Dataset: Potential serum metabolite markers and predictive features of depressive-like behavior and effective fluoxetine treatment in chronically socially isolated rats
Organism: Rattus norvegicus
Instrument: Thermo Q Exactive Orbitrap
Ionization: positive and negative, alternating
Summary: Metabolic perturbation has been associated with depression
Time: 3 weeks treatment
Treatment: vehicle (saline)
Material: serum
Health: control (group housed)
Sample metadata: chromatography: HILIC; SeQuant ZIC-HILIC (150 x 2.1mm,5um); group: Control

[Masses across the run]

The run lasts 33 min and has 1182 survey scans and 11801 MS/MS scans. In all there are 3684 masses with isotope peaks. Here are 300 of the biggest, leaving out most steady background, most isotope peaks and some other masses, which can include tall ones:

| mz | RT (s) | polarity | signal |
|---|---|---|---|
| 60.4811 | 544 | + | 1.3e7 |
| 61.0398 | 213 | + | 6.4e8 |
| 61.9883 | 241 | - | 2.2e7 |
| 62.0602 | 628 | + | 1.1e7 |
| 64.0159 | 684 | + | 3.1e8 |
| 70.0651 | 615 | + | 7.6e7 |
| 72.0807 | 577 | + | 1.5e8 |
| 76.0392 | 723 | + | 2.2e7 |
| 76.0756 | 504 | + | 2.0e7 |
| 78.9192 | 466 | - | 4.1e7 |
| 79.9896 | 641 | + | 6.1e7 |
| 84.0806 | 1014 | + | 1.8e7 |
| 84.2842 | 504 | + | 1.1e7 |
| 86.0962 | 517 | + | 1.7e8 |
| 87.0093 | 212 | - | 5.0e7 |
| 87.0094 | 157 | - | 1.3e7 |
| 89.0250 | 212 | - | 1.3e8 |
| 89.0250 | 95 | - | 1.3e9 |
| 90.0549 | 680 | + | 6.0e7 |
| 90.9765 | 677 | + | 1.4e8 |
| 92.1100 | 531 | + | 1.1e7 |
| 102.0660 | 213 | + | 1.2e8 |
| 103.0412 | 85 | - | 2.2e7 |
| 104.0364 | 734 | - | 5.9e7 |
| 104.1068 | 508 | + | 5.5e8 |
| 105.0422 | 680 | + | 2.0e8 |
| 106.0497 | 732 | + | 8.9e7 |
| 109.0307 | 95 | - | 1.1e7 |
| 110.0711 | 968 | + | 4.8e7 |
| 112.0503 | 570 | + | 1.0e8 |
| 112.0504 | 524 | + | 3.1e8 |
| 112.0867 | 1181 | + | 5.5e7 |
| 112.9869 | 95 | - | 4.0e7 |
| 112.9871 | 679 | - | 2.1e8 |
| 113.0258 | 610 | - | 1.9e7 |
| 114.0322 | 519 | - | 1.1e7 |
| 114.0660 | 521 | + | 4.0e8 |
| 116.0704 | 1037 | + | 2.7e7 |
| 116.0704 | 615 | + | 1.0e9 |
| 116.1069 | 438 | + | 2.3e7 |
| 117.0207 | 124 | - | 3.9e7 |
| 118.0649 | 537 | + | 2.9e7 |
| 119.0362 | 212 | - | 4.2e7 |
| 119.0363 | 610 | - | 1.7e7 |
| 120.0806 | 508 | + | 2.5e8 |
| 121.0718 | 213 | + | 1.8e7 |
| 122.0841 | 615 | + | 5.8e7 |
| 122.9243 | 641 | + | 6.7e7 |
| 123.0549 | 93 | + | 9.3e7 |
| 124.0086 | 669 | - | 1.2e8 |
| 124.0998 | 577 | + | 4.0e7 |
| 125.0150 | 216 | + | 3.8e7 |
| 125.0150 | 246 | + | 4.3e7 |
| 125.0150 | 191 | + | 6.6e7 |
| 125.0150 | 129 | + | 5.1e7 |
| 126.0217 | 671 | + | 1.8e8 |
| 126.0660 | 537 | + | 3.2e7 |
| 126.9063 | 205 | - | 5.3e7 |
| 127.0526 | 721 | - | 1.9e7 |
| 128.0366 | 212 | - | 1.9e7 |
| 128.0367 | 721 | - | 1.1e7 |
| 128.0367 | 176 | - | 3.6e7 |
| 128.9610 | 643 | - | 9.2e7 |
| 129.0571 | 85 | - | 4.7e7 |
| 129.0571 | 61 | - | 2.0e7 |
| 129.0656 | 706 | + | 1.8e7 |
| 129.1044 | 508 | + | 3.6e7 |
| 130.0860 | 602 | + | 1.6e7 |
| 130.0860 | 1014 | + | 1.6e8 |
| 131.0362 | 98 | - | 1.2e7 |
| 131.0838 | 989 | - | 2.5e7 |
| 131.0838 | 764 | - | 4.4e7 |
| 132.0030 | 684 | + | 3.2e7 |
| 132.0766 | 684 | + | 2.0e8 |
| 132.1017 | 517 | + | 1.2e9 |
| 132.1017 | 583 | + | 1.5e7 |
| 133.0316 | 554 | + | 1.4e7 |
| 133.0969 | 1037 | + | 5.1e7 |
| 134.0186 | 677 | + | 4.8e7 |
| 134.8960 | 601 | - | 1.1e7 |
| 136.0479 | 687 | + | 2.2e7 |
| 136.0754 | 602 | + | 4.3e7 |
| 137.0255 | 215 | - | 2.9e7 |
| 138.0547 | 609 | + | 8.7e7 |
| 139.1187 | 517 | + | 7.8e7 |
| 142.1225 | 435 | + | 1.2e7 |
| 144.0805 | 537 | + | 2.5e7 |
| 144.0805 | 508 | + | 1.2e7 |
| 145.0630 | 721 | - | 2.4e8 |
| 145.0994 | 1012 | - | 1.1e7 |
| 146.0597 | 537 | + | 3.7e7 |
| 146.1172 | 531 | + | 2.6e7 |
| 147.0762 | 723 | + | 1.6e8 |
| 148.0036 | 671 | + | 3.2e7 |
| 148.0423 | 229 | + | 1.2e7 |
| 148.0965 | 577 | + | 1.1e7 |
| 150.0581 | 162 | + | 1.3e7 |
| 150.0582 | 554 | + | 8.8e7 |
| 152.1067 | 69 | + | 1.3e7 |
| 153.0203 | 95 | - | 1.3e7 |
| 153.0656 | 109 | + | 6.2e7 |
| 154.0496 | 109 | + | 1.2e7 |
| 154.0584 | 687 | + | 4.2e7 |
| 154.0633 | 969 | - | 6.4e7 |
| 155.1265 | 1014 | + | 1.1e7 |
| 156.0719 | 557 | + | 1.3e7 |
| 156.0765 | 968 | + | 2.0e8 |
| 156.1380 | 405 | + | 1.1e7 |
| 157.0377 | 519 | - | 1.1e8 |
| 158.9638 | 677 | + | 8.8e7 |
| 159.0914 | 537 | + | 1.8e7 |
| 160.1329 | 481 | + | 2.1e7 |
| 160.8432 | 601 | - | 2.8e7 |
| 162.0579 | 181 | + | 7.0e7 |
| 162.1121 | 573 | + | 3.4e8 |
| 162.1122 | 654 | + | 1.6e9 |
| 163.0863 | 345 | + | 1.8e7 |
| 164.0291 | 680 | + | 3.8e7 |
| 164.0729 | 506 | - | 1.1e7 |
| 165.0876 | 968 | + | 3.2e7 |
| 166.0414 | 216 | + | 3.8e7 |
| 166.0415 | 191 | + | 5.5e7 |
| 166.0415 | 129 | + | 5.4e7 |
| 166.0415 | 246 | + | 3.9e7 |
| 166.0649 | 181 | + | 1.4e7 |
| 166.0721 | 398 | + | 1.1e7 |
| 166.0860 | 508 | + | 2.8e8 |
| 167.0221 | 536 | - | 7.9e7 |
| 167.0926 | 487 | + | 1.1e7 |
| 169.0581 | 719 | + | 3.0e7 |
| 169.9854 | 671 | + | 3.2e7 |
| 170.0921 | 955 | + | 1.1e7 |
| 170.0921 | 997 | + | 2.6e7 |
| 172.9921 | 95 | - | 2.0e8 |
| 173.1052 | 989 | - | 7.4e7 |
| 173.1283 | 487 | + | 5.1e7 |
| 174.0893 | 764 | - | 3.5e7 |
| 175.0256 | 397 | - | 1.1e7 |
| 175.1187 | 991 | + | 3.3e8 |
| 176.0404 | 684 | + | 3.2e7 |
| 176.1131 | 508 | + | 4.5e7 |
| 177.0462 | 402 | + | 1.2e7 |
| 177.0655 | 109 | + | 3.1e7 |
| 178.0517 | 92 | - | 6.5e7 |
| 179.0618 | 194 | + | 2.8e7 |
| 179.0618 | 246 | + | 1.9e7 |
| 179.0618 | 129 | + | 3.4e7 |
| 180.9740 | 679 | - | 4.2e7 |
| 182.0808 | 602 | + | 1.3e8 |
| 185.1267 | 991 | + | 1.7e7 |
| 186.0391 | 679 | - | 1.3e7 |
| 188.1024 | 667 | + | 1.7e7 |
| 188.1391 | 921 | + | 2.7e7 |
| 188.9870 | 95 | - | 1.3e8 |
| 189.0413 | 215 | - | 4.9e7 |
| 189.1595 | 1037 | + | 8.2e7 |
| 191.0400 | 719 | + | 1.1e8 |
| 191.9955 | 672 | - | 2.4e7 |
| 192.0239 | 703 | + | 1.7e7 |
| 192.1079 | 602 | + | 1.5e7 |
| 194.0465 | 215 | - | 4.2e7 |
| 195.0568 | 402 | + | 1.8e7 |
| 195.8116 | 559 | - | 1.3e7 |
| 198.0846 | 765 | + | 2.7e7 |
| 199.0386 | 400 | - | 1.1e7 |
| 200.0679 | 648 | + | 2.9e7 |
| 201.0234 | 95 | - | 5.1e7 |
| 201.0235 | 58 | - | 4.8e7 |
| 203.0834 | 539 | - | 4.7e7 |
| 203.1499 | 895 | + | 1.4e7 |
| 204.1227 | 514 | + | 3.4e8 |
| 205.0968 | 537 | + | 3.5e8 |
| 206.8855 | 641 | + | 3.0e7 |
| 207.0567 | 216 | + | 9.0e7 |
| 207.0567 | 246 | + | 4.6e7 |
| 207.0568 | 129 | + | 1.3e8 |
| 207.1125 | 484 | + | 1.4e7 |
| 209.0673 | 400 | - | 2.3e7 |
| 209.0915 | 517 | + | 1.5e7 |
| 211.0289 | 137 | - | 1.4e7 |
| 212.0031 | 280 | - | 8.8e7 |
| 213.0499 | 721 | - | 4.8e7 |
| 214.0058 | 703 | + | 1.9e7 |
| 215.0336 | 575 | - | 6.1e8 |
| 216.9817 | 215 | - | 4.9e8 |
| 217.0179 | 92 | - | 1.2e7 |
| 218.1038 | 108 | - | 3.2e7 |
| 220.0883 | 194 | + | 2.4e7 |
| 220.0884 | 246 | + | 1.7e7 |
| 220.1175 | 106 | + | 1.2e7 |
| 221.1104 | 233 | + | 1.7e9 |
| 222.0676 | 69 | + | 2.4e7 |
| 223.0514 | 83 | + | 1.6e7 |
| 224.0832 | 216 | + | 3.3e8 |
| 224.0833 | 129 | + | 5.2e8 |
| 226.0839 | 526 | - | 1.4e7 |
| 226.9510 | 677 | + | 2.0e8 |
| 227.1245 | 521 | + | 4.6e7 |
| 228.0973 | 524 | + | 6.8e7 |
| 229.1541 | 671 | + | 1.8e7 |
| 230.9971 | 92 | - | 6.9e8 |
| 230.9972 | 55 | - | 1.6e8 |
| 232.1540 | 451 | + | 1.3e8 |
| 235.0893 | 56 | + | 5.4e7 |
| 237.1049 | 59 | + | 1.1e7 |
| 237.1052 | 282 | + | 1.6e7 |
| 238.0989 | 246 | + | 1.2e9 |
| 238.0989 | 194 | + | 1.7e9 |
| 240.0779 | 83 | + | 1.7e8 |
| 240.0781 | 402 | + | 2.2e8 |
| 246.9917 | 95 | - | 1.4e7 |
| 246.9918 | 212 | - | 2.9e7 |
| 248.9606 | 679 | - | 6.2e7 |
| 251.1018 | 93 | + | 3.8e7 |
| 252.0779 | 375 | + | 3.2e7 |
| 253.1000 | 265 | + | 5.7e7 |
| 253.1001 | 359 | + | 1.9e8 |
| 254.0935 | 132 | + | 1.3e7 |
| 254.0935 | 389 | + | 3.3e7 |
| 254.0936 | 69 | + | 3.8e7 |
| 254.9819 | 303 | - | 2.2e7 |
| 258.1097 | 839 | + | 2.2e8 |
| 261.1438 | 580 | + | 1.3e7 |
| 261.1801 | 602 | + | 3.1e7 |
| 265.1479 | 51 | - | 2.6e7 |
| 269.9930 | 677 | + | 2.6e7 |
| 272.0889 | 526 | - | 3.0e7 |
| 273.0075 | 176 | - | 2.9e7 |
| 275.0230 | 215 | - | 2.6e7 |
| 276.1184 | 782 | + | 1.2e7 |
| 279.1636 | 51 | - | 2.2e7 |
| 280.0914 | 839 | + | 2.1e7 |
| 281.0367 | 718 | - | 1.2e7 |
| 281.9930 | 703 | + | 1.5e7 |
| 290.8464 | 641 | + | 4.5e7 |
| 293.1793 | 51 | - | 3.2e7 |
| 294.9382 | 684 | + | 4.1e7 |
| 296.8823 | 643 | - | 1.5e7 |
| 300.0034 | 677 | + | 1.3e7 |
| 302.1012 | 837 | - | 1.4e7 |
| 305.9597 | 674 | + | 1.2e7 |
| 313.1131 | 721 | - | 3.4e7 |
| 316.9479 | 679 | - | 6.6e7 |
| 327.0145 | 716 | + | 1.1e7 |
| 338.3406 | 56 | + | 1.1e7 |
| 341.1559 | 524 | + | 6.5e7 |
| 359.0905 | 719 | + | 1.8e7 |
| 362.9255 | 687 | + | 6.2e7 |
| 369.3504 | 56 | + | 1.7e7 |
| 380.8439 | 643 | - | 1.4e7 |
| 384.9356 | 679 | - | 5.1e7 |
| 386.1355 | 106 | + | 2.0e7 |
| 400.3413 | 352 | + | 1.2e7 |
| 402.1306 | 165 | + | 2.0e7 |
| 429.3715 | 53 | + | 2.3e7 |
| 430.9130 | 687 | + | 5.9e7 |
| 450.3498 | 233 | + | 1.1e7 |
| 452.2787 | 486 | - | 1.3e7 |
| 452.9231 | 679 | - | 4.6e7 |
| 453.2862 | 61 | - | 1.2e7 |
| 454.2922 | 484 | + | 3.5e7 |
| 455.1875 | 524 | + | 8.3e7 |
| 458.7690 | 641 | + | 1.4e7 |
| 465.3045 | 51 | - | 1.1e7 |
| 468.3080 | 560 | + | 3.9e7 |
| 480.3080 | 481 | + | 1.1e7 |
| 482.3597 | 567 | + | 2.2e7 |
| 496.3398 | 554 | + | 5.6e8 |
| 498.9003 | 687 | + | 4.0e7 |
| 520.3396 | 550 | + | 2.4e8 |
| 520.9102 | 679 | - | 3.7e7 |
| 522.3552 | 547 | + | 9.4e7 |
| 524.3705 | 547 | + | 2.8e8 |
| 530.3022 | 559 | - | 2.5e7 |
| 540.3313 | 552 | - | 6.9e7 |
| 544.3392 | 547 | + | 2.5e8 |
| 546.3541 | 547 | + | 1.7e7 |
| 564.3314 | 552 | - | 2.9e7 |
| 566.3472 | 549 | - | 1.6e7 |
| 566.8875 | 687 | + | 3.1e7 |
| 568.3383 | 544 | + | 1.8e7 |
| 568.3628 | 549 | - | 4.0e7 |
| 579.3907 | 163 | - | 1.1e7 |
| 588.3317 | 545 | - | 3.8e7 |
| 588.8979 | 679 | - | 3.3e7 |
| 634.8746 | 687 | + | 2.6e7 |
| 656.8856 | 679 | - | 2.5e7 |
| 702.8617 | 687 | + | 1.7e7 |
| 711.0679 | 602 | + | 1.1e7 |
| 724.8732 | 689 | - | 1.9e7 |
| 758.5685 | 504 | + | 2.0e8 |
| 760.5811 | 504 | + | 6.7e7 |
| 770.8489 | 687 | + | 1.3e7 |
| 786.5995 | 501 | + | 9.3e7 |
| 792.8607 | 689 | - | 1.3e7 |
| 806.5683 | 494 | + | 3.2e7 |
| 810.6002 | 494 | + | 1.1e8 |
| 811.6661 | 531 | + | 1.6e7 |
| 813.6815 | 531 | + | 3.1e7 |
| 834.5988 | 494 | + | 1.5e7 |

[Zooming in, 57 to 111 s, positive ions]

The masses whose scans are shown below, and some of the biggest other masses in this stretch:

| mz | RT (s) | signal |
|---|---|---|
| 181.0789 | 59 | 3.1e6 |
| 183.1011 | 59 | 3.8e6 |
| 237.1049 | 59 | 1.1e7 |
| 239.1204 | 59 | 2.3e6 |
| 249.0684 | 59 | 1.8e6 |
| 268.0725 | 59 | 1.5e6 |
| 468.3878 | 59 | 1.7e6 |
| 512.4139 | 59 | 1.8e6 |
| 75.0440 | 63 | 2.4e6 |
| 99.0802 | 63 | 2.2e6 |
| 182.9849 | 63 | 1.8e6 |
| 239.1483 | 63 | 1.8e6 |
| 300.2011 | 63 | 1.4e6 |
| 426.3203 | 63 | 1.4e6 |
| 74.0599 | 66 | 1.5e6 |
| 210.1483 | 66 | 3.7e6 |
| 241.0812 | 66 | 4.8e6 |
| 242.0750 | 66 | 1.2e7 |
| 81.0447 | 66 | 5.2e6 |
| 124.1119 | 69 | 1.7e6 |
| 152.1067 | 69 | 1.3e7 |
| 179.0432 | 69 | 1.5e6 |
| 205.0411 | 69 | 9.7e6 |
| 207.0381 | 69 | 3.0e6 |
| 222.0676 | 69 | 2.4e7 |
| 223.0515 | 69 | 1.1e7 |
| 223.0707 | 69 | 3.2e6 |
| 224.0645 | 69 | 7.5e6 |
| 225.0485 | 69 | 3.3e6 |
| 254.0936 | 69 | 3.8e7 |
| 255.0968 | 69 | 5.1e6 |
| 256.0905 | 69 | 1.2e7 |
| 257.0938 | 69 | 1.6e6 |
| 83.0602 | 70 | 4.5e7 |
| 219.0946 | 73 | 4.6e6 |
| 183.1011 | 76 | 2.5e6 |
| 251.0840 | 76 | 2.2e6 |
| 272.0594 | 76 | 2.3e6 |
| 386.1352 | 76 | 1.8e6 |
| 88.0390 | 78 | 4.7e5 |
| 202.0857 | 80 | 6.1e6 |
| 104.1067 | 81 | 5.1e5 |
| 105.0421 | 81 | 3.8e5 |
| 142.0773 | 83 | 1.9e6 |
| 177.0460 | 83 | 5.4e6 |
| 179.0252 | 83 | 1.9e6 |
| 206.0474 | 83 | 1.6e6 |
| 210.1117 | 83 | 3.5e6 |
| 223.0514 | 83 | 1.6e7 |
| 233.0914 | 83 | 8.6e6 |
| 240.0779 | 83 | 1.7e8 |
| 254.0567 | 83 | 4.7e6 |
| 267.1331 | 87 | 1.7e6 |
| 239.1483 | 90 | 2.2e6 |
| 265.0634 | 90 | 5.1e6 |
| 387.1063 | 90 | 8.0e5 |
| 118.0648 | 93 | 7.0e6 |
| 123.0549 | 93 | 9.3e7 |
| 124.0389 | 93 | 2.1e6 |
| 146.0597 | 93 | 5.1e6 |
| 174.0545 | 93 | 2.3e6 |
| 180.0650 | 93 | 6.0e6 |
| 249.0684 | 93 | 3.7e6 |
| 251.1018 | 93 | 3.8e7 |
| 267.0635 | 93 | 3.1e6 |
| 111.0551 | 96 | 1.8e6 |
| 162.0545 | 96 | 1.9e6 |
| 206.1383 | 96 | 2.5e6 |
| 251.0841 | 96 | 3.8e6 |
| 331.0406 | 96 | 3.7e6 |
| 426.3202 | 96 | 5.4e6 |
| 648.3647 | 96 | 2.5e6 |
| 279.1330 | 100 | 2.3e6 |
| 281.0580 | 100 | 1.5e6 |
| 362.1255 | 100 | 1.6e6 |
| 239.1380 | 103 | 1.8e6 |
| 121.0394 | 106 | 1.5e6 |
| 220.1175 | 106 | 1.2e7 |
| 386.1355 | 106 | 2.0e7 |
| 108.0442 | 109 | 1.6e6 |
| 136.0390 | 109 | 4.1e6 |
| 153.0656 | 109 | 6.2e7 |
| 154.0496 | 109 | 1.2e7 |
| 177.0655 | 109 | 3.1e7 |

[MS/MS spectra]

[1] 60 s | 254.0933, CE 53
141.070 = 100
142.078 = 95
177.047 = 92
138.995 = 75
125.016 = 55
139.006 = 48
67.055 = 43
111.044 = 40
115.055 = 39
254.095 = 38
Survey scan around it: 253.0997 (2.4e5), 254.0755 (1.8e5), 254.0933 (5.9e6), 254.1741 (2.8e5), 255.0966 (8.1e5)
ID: Ion C13H17ClNO2+, likely [M+H]+ of C13H16ClNO2; structure open.
Possible structures for C13H16ClNO2 [M+H]+ (probability): Cyclohexanone, 2-(2-chlorophenyl)-6-hydroxy-2-(methylamino), CNC1(c2ccccc2Cl)CCCC(O)C1=O 0.35; CNC1(c2ccccc2Cl)CCC(O)CC1=O 0.12; something else 0.53
Assigned peaks: 254.095 C13H17ClNO2+ precursor; 177.047 C11H10Cl+; 142.078 C11H10+•; 141.070 C11H9+; 138.995 C7H4ClO+; 125.016 C7H6Cl+; 115.055 C9H7+; 111.044 C6H7O2+; 67.055 C5H7+

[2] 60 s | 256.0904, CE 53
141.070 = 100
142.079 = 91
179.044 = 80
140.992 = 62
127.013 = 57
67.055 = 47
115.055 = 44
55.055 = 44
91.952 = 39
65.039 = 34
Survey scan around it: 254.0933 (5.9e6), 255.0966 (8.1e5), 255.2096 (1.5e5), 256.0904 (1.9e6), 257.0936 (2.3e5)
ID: Best ion formula, uncertain: C13H17ClNO2+. The selected precursor is its M+2 isotope peak.

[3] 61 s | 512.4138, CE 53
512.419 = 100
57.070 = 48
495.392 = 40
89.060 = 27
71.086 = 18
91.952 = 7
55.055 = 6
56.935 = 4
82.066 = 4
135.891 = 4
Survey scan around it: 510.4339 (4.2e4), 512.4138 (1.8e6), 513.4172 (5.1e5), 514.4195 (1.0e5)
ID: Tentatively Dodecylheptaglycol, CCCCCCCCCCCCOCCOCCOCCOCCOCCOCCOCCO or a related isomer (C26H54O8, [M+NH4]+). Class: Organooxygen compounds.
Assigned peaks: 512.419 C26H58NO8+ precursor; 495.392 C26H55O8+; 89.060 C4H9O2+; 71.086 C5H11+; 57.070 C4H9+; 55.055 C4H7+

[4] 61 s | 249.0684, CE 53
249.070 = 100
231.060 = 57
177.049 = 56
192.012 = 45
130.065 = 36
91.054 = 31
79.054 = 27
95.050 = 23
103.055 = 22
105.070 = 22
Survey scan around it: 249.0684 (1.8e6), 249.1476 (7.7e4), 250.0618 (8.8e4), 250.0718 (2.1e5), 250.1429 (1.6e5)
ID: Best formula C12H12N2O2S as [M+H]+; not identified further.
Assigned peaks: 249.070 C12H13N2O2S+ precursor; 231.060 C12H11N2OS+; 192.012 C9H6NO2S+; 177.049 C9H9N2S+; 130.065 C9H8N+; 105.070 C8H9+; 103.055 C8H7+; 95.050 C6H7O+; 91.054 C7H7+; 79.054 C6H7+

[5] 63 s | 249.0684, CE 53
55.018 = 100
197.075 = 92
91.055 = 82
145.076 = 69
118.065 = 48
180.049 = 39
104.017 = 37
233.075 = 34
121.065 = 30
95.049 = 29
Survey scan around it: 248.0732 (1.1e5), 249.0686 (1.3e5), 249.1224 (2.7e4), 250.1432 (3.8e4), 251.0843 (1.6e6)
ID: Ion C12H13N2O2S+, likely [M+H]+ of C12H12N2O2S; structure open. A better scan would help confirm this.
Possible structures for C12H12N2O2S [M+H]+ (probability): N#Cc1cc2c(nc1SCCC(=O)O)CCC2 0.42; something else 0.58
Assigned peaks: 180.049 C9H10NOS+; 145.076 C9H9N2+; 121.065 C8H9O+; 118.065 C8H8N+; 104.017 C3H6NOS+; 95.049 C6H7O+; 91.055 C7H7+; 55.018 C3H3O+

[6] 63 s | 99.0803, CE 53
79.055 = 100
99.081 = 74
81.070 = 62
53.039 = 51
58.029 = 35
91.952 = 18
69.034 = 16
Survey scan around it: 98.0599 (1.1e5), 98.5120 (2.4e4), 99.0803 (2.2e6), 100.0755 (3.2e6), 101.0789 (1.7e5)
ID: Ion C6H11O+, likely [M+H]+ of C6H10O; structure open.

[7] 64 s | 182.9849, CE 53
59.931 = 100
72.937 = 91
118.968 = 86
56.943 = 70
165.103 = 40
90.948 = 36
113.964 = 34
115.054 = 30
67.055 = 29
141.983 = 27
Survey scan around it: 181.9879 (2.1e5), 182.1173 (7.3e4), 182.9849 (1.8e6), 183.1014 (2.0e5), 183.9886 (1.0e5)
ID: Reads as inorganic or metal-containing ion.

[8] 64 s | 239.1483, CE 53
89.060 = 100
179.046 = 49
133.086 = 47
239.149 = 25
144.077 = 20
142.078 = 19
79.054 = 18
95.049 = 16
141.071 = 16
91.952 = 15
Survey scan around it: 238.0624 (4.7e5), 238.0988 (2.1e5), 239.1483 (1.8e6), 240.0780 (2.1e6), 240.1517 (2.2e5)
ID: [M+H]+ of C10H22O6; best candidate, uncertain: pentaethylene glycol, OCCOCCOCCOCCOCCO. A better scan would help confirm this.
Possible structures for C10H22O6 [M+H]+ (probability): pentaethylene glycol, OCCOCCOCCOCCOCCO 0.57; something else 0.43
Assigned peaks: 239.149 C10H23O6+ precursor; 133.086 C6H13O3+; 95.049 C6H7O+; 89.060 C4H9O2+; 79.054 C6H7+

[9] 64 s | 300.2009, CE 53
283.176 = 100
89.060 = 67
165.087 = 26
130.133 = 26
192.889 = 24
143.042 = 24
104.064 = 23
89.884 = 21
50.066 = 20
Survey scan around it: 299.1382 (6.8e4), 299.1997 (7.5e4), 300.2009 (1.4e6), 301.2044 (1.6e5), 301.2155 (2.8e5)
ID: Best ion formula, uncertain: C12H30NO7+.
Assigned peaks: 283.176 C12H27O7+; 89.060 C4H9O2+

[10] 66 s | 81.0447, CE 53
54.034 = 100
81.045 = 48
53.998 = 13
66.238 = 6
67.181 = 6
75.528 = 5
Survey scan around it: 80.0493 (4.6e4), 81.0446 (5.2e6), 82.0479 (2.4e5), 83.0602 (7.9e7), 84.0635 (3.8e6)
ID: Ion C4H5N2+, likely [M+H]+ of C4H4N2; structure open.
Possible structures for C4H4N2 [M+H]+ (probability): Pyrimidine, c1cncnc1 0.29; Pyridazine, c1ccnnc1 0.07; Pyrazine, c1cnccn1 0.07; something else 0.57
Assigned peaks: 81.045 C4H5N2+ precursor; 54.034 C3H4N+

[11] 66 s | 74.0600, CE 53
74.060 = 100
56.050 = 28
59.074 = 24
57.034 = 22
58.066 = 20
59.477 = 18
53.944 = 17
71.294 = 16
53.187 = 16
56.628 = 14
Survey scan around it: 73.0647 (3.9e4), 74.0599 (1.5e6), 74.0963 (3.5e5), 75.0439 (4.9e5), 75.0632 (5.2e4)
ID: Ion C3H8NO+, likely [M+H]+ of C3H7NO; structure open.

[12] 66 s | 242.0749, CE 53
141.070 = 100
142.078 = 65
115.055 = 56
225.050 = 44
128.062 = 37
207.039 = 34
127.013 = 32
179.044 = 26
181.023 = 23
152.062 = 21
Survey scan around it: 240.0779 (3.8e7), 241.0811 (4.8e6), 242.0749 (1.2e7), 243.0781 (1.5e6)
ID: [M+H]+ of C12H14ClNO2; best candidate, uncertain: Hydroxynorketamine, NC1(c2ccccc2Cl)CCCC(O)C1=O. Class: Benzene and substituted derivatives. The selected precursor is its M+2 isotope peak.

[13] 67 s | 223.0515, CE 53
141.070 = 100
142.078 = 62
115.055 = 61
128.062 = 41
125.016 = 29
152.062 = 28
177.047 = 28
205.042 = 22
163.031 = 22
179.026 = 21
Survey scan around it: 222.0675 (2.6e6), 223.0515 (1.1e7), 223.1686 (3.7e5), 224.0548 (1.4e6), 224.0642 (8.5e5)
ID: Ion C12H12ClO2+, likely [M+H]+ of C12H11ClO2; structure open.
Assigned peaks: 205.042 C12H10ClO+; 179.026 C10H8ClO+; 177.047 C11H10Cl+; 163.031 C10H8Cl+; 152.062 C12H8+•; 142.078 C11H10+•; 141.070 C11H9+; 128.062 C10H8+•; 125.016 C7H6Cl+; 115.055 C9H7+

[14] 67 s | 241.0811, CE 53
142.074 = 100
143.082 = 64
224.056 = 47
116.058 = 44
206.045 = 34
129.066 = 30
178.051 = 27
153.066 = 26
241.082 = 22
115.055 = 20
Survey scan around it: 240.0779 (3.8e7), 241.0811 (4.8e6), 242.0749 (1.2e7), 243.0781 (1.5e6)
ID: Ion formula C12H15ClNO2+; adduct and structure open. The selected precursor is its M+1 isotope peak.

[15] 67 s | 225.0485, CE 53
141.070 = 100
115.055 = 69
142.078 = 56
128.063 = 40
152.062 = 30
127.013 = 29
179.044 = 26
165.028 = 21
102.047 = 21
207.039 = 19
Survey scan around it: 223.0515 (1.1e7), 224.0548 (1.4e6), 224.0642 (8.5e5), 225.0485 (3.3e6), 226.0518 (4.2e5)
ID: Ion C12H12ClO2+, likely [M+H]+ of C12H11ClO2; structure open. The selected precursor is its M+2 isotope peak.

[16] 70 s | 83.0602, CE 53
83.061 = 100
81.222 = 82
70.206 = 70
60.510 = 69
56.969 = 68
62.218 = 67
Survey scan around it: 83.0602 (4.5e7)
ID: Ion formula C4H7N2+; adduct and structure open. A better scan would help confirm this. Much of the strong signal is not assigned to this ion.

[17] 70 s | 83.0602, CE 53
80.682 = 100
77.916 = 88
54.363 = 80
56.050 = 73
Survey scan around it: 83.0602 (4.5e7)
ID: Ion formula C4H7N2+; adduct and structure open. A better scan would help confirm this. Much of the strong signal is not assigned to this ion.

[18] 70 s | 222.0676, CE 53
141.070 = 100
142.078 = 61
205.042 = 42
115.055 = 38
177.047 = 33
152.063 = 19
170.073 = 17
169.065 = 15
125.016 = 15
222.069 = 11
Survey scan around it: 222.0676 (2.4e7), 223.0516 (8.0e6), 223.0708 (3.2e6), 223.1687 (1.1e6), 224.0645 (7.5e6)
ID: [M+H]+ of C12H12ClNO, probably Dehydronorketamine, NC1(c2ccccc2Cl)CCC=CC1=O. Class: Benzene and substituted derivatives.
Possible structures for C12H12ClNO [M+H]+ (probability): Dehydronorketamine, NC1(c2ccccc2Cl)CCC=CC1=O 0.76; something else 0.24
Assigned peaks: 222.069 C12H13ClNO+ precursor; 205.042 C12H10ClO+; 177.047 C11H10Cl+; 169.065 C9H12ClN+•; 152.063 C12H8+•; 142.078 C11H10+•; 141.070 C11H9+; 125.016 C7H6Cl+ chlorobenzyl; 115.055 C9H7+

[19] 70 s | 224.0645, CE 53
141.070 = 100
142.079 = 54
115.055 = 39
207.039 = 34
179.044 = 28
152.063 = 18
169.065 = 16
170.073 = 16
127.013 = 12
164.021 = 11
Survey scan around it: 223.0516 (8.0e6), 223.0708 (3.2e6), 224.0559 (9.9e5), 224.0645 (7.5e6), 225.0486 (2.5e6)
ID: [M+H]+ of C12H12ClNO, probably Dehydronorketamine, NC1(c2ccccc2Cl)CCC=CC1=O. Class: Benzene and substituted derivatives. The selected precursor is its M+2 isotope peak.

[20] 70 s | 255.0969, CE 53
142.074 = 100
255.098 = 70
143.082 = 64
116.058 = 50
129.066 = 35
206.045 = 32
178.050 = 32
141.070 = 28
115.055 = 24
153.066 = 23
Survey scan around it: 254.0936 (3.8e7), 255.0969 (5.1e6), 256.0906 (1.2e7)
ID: Best ion formula, uncertain: C13H17ClNO2+. The selected precursor is its M+1 isotope peak.

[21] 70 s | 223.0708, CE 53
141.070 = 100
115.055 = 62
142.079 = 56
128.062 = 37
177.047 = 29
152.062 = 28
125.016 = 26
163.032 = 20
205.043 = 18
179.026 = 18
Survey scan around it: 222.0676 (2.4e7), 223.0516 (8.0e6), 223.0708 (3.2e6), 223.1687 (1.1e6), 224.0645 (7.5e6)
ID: Ion formula C12H13ClNO+; adduct and structure open. Class: Benzene and substituted derivatives. The selected precursor is its M+1 isotope peak. The spectrum may be mixed.

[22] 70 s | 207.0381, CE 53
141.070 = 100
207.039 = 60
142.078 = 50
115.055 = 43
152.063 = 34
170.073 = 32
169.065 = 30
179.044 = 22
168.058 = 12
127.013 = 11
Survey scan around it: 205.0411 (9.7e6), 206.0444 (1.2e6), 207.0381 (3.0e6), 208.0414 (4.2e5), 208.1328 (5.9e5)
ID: Ion formula C12H10ClO+; adduct and structure open. The selected precursor is its M+2 isotope peak.

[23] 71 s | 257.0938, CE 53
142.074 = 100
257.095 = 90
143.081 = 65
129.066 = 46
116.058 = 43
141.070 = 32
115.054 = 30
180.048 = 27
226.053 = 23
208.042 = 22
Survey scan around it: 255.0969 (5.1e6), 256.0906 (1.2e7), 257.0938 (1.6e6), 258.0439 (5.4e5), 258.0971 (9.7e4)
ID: Losses from the precursor: CH5N to 226.053. Formula: undetermined. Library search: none.

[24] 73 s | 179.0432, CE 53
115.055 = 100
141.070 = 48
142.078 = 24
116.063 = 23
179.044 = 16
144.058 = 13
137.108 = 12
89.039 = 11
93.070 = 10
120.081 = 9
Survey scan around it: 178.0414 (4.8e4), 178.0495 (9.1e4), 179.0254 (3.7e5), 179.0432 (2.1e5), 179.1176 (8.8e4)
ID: Ion formula C11H10Cl+; adduct and structure open. The selected precursor is its M+2 isotope peak. The spectrum may be mixed.

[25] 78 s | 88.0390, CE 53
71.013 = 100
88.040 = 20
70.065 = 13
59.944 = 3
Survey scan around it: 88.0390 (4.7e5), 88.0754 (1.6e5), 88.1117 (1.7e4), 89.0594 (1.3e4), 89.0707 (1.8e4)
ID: Ion formula C3H6NO2+; adduct and structure open.
Assigned peaks: 88.040 C3H6NO2+ precursor; 71.013 C3H3O2+

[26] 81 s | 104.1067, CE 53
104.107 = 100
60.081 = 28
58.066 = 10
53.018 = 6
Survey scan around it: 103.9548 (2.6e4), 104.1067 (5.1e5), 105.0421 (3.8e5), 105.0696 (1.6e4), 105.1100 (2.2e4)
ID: Ion formula C5H14NO+; adduct and structure open. Class: Organonitrogen compounds.
Assigned peaks: 104.107 C5H14NO+ precursor; 60.081 C3H10N+; 58.066 C3H8N+

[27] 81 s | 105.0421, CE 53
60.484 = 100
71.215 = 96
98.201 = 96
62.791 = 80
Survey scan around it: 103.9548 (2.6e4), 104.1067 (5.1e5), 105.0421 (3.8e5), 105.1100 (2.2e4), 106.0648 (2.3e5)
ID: Best ion formula, uncertain: C4H6N2Na+. Another ion of the same compound would help confirm this. Much of the strong signal is not assigned to this ion.

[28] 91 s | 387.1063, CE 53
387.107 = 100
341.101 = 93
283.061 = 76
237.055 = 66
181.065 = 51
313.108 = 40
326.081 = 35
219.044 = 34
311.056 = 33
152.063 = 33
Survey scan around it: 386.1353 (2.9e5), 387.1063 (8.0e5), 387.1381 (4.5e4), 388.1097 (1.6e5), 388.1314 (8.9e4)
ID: Ion C20H19O8+, likely [M+H]+ of C20H18O8; structure open.
Assigned peaks: 387.107 C20H19O8+ precursor; 326.081 C18H14O6+•; 313.108 C18H17O5+; 311.056 C17H11O6+; 283.061 C16H11O5+; 237.055 C15H9O3+; 181.065 C13H9O+; 152.063 C12H8+•

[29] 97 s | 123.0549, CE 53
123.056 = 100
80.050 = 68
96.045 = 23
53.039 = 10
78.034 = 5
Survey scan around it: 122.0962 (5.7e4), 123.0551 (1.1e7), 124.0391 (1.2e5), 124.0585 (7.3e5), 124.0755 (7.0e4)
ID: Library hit: Nicotinamide; C6H6N2O; [M+H]+; NC(=O)c1cccnc1. Class: Organoheterocyclic compounds > Pyridines and derivatives.
Assigned peaks: 123.056 C6H7N2O+ precursor; 96.045 C5H6NO+; 80.050 C5H6N+; 78.034 C5H4N+; 53.039 C4H5+

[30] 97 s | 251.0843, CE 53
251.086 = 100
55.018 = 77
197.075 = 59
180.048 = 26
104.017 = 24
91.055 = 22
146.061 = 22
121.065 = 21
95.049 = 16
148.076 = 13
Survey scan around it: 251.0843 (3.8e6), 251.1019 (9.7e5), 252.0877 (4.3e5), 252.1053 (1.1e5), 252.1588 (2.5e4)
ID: Best ion formula, uncertain: C12H15N2O2S+.
Assigned peaks: 251.086 C12H15N2O2S+ precursor; 197.075 C9H13N2OS+; 180.048 C9H10NOS+; 148.076 C9H10NO+; 146.061 C9H8NO+; 121.065 C8H9O+; 104.017 C3H6NOS+; 95.049 C6H7O+; 91.055 C7H7+; 55.018 C3H3O+

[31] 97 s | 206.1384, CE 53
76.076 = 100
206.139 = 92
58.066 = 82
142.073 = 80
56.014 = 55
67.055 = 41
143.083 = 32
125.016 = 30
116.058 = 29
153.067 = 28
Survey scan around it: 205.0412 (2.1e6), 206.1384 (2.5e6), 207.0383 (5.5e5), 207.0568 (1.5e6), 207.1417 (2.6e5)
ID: Ion C9H20NO4+, likely [M+H]+ of C9H19NO4; structure open.
Assigned peaks: 206.139 C9H20NO4+ precursor; 76.076 C3H10NO+; 67.055 C5H7+; 58.066 C3H8N+; 56.014 C2H2NO+

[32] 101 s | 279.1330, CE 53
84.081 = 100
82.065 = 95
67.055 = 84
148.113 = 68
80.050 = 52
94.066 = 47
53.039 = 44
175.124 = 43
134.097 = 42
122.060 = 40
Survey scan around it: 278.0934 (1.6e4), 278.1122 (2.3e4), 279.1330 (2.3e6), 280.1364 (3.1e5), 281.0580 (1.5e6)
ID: Candidate ion formulas, none certain: C14H19N2O4+, score 0.50. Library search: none.

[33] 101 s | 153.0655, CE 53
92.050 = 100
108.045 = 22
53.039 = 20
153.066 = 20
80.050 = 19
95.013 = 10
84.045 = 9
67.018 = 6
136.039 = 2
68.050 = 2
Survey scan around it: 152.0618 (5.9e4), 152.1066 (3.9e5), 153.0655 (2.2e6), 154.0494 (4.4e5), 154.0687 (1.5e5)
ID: Level 2: C7H8N2O2 | [M+H]+ | n1(C)ccc(=O)c(C(=N)O)c1. Compound class: Organoheterocyclic compounds / Pyridines and derivatives.
Assigned peaks: 153.066 C7H9N2O2+ precursor; 136.039 C7H6NO2+; 108.045 C6H6NO+; 95.013 C5H3O2+; 92.050 C6H6N+; 84.045 C4H6NO+; 80.050 C5H6N+; 68.050 C4H6N+; 67.018 C4H3O+; 53.039 C4H5+

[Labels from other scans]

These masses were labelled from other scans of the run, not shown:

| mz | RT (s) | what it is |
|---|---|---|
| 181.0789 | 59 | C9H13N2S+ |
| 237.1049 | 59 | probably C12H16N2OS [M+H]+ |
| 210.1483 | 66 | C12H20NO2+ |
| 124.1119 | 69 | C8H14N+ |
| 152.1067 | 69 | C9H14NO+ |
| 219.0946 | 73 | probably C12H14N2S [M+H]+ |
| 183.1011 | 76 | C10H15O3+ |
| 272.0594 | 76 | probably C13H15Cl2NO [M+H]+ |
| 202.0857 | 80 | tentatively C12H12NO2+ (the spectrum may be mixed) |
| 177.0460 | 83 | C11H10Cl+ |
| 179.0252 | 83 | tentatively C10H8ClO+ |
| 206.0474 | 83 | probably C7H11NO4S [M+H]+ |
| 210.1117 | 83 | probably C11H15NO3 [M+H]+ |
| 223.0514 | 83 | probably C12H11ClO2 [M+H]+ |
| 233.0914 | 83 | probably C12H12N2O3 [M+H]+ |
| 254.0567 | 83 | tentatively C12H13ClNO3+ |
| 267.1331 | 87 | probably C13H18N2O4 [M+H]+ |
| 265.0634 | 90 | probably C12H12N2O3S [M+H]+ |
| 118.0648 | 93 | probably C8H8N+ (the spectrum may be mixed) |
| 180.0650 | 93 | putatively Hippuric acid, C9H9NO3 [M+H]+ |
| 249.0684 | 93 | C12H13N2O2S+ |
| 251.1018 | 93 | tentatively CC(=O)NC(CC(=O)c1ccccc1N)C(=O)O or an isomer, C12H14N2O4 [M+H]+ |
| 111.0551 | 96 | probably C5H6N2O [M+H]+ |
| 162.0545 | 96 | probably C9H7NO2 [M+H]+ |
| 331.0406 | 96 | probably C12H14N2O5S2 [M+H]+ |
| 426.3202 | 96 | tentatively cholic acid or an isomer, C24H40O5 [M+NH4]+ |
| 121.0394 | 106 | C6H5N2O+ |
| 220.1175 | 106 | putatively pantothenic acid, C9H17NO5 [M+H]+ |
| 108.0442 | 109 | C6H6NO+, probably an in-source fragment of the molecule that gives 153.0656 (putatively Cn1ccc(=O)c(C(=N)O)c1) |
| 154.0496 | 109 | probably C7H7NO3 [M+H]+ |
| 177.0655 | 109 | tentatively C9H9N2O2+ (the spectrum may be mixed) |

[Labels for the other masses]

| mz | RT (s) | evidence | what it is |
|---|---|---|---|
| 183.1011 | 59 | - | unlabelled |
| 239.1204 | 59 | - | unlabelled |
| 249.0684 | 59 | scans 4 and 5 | probably C12H12N2O2S [M+H]+ |
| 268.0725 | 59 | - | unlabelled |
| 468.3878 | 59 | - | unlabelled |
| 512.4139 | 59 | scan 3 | tentatively Dodecylheptaglycol or an isomer, C26H54O8 [M+NH4]+, usually a lab contaminant |
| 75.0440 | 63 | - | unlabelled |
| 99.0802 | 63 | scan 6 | probably C6H10O [M+H]+ |
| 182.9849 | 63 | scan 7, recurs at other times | probably an inorganic or metal-containing ion (perhaps background, or a peak's tail) |
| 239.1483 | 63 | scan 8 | tentatively pentaethylene glycol, C10H22O6 [M+H]+, usually a lab contaminant |
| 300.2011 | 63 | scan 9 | tentatively C12H30NO7+ |
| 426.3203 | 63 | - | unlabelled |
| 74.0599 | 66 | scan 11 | probably C3H7NO [M+H]+ |
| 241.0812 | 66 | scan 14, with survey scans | probably an isotope peak of 240.0780 |
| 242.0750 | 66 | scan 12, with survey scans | probably an isotope peak of 240.0780 |
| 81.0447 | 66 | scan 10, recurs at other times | probably C4H4N2 [M+H]+ (perhaps background, or a peak's tail) |
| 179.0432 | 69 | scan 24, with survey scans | probably an isotope peak of 177.0462 |
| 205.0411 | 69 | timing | probably [M+H-NH3]+ of the molecule that gives 222.0676 (likely Dehydronorketamine) |
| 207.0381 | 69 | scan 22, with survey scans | probably an isotope peak of 205.0411 |
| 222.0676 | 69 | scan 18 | likely Dehydronorketamine, C12H12ClNO [M+H]+ |
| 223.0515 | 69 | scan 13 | probably C12H11ClO2 [M+H]+ |
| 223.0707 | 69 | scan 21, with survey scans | probably an isotope peak of 222.0676 |
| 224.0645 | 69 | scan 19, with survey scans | probably an isotope peak of 222.0676 |
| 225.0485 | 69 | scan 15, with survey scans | probably an isotope peak of 223.0515 |
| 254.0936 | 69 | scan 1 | probably C13H16ClNO2 [M+H]+ |
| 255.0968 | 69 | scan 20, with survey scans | probably an isotope peak of 254.0936 |
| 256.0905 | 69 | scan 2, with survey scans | probably an isotope peak of 254.0936 |
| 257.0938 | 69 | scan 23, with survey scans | probably an isotope peak of 254.0936 |
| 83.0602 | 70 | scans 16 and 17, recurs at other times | probably C4H7N2+ (the spectrum may be mixed) (perhaps background, or a peak's tail) |
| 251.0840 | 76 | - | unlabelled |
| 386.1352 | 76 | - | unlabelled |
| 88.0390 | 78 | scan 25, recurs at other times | C3H6NO2+ (perhaps background, or a peak's tail) |
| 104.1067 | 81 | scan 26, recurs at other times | C5H14NO+ (perhaps background, or a peak's tail) |
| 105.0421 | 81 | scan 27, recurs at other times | tentatively C4H6N2Na+ (the spectrum may be mixed) (perhaps background, or a peak's tail) |
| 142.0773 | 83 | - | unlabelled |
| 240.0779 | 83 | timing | probably [M+NH4]+ of the molecule that gives 223.0514 (C12H11ClO2) |
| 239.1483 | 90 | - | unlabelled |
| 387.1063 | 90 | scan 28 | probably C20H18O8 [M+H]+ |
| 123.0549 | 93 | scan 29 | putatively Nicotinamide, C6H6N2O [M+H]+ |
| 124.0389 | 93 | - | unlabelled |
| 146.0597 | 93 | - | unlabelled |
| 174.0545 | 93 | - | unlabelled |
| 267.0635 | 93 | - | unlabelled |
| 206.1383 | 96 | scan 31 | probably C9H19NO4 [M+H]+ |
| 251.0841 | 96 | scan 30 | tentatively C12H15N2O2S+ |
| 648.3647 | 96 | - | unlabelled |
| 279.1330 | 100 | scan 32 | unlabelled |
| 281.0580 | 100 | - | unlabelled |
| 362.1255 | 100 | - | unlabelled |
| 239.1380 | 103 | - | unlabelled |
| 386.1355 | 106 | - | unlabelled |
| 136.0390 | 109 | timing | probably [M+H-NH3]+ of the molecule that gives 153.0656 (putatively Cn1ccc(=O)c(C(=N)O)c1) |
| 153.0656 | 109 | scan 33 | putatively Cn1ccc(=O)c(C(=N)O)c1, C7H8N2O2 [M+H]+ |

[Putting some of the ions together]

- At 69 s, 2 masses probably come from one molecule, likely Dehydronorketamine (C12H12ClNO): 222.0676 [M+H]+ and 205.0411 [M+H-NH3]+.
- At 83 s, 2 masses probably come from one molecule, C12H11ClO2: 223.0514 [M+H]+ and 240.0779 [M+NH4]+.
- At 109 s, 3 masses probably come from one molecule, putatively Cn1ccc(=O)c(C(=N)O)c1 (C7H8N2O2): 153.0656 [M+H]+, 136.0390 [M+H-NH3]+ and 108.0442 fragment.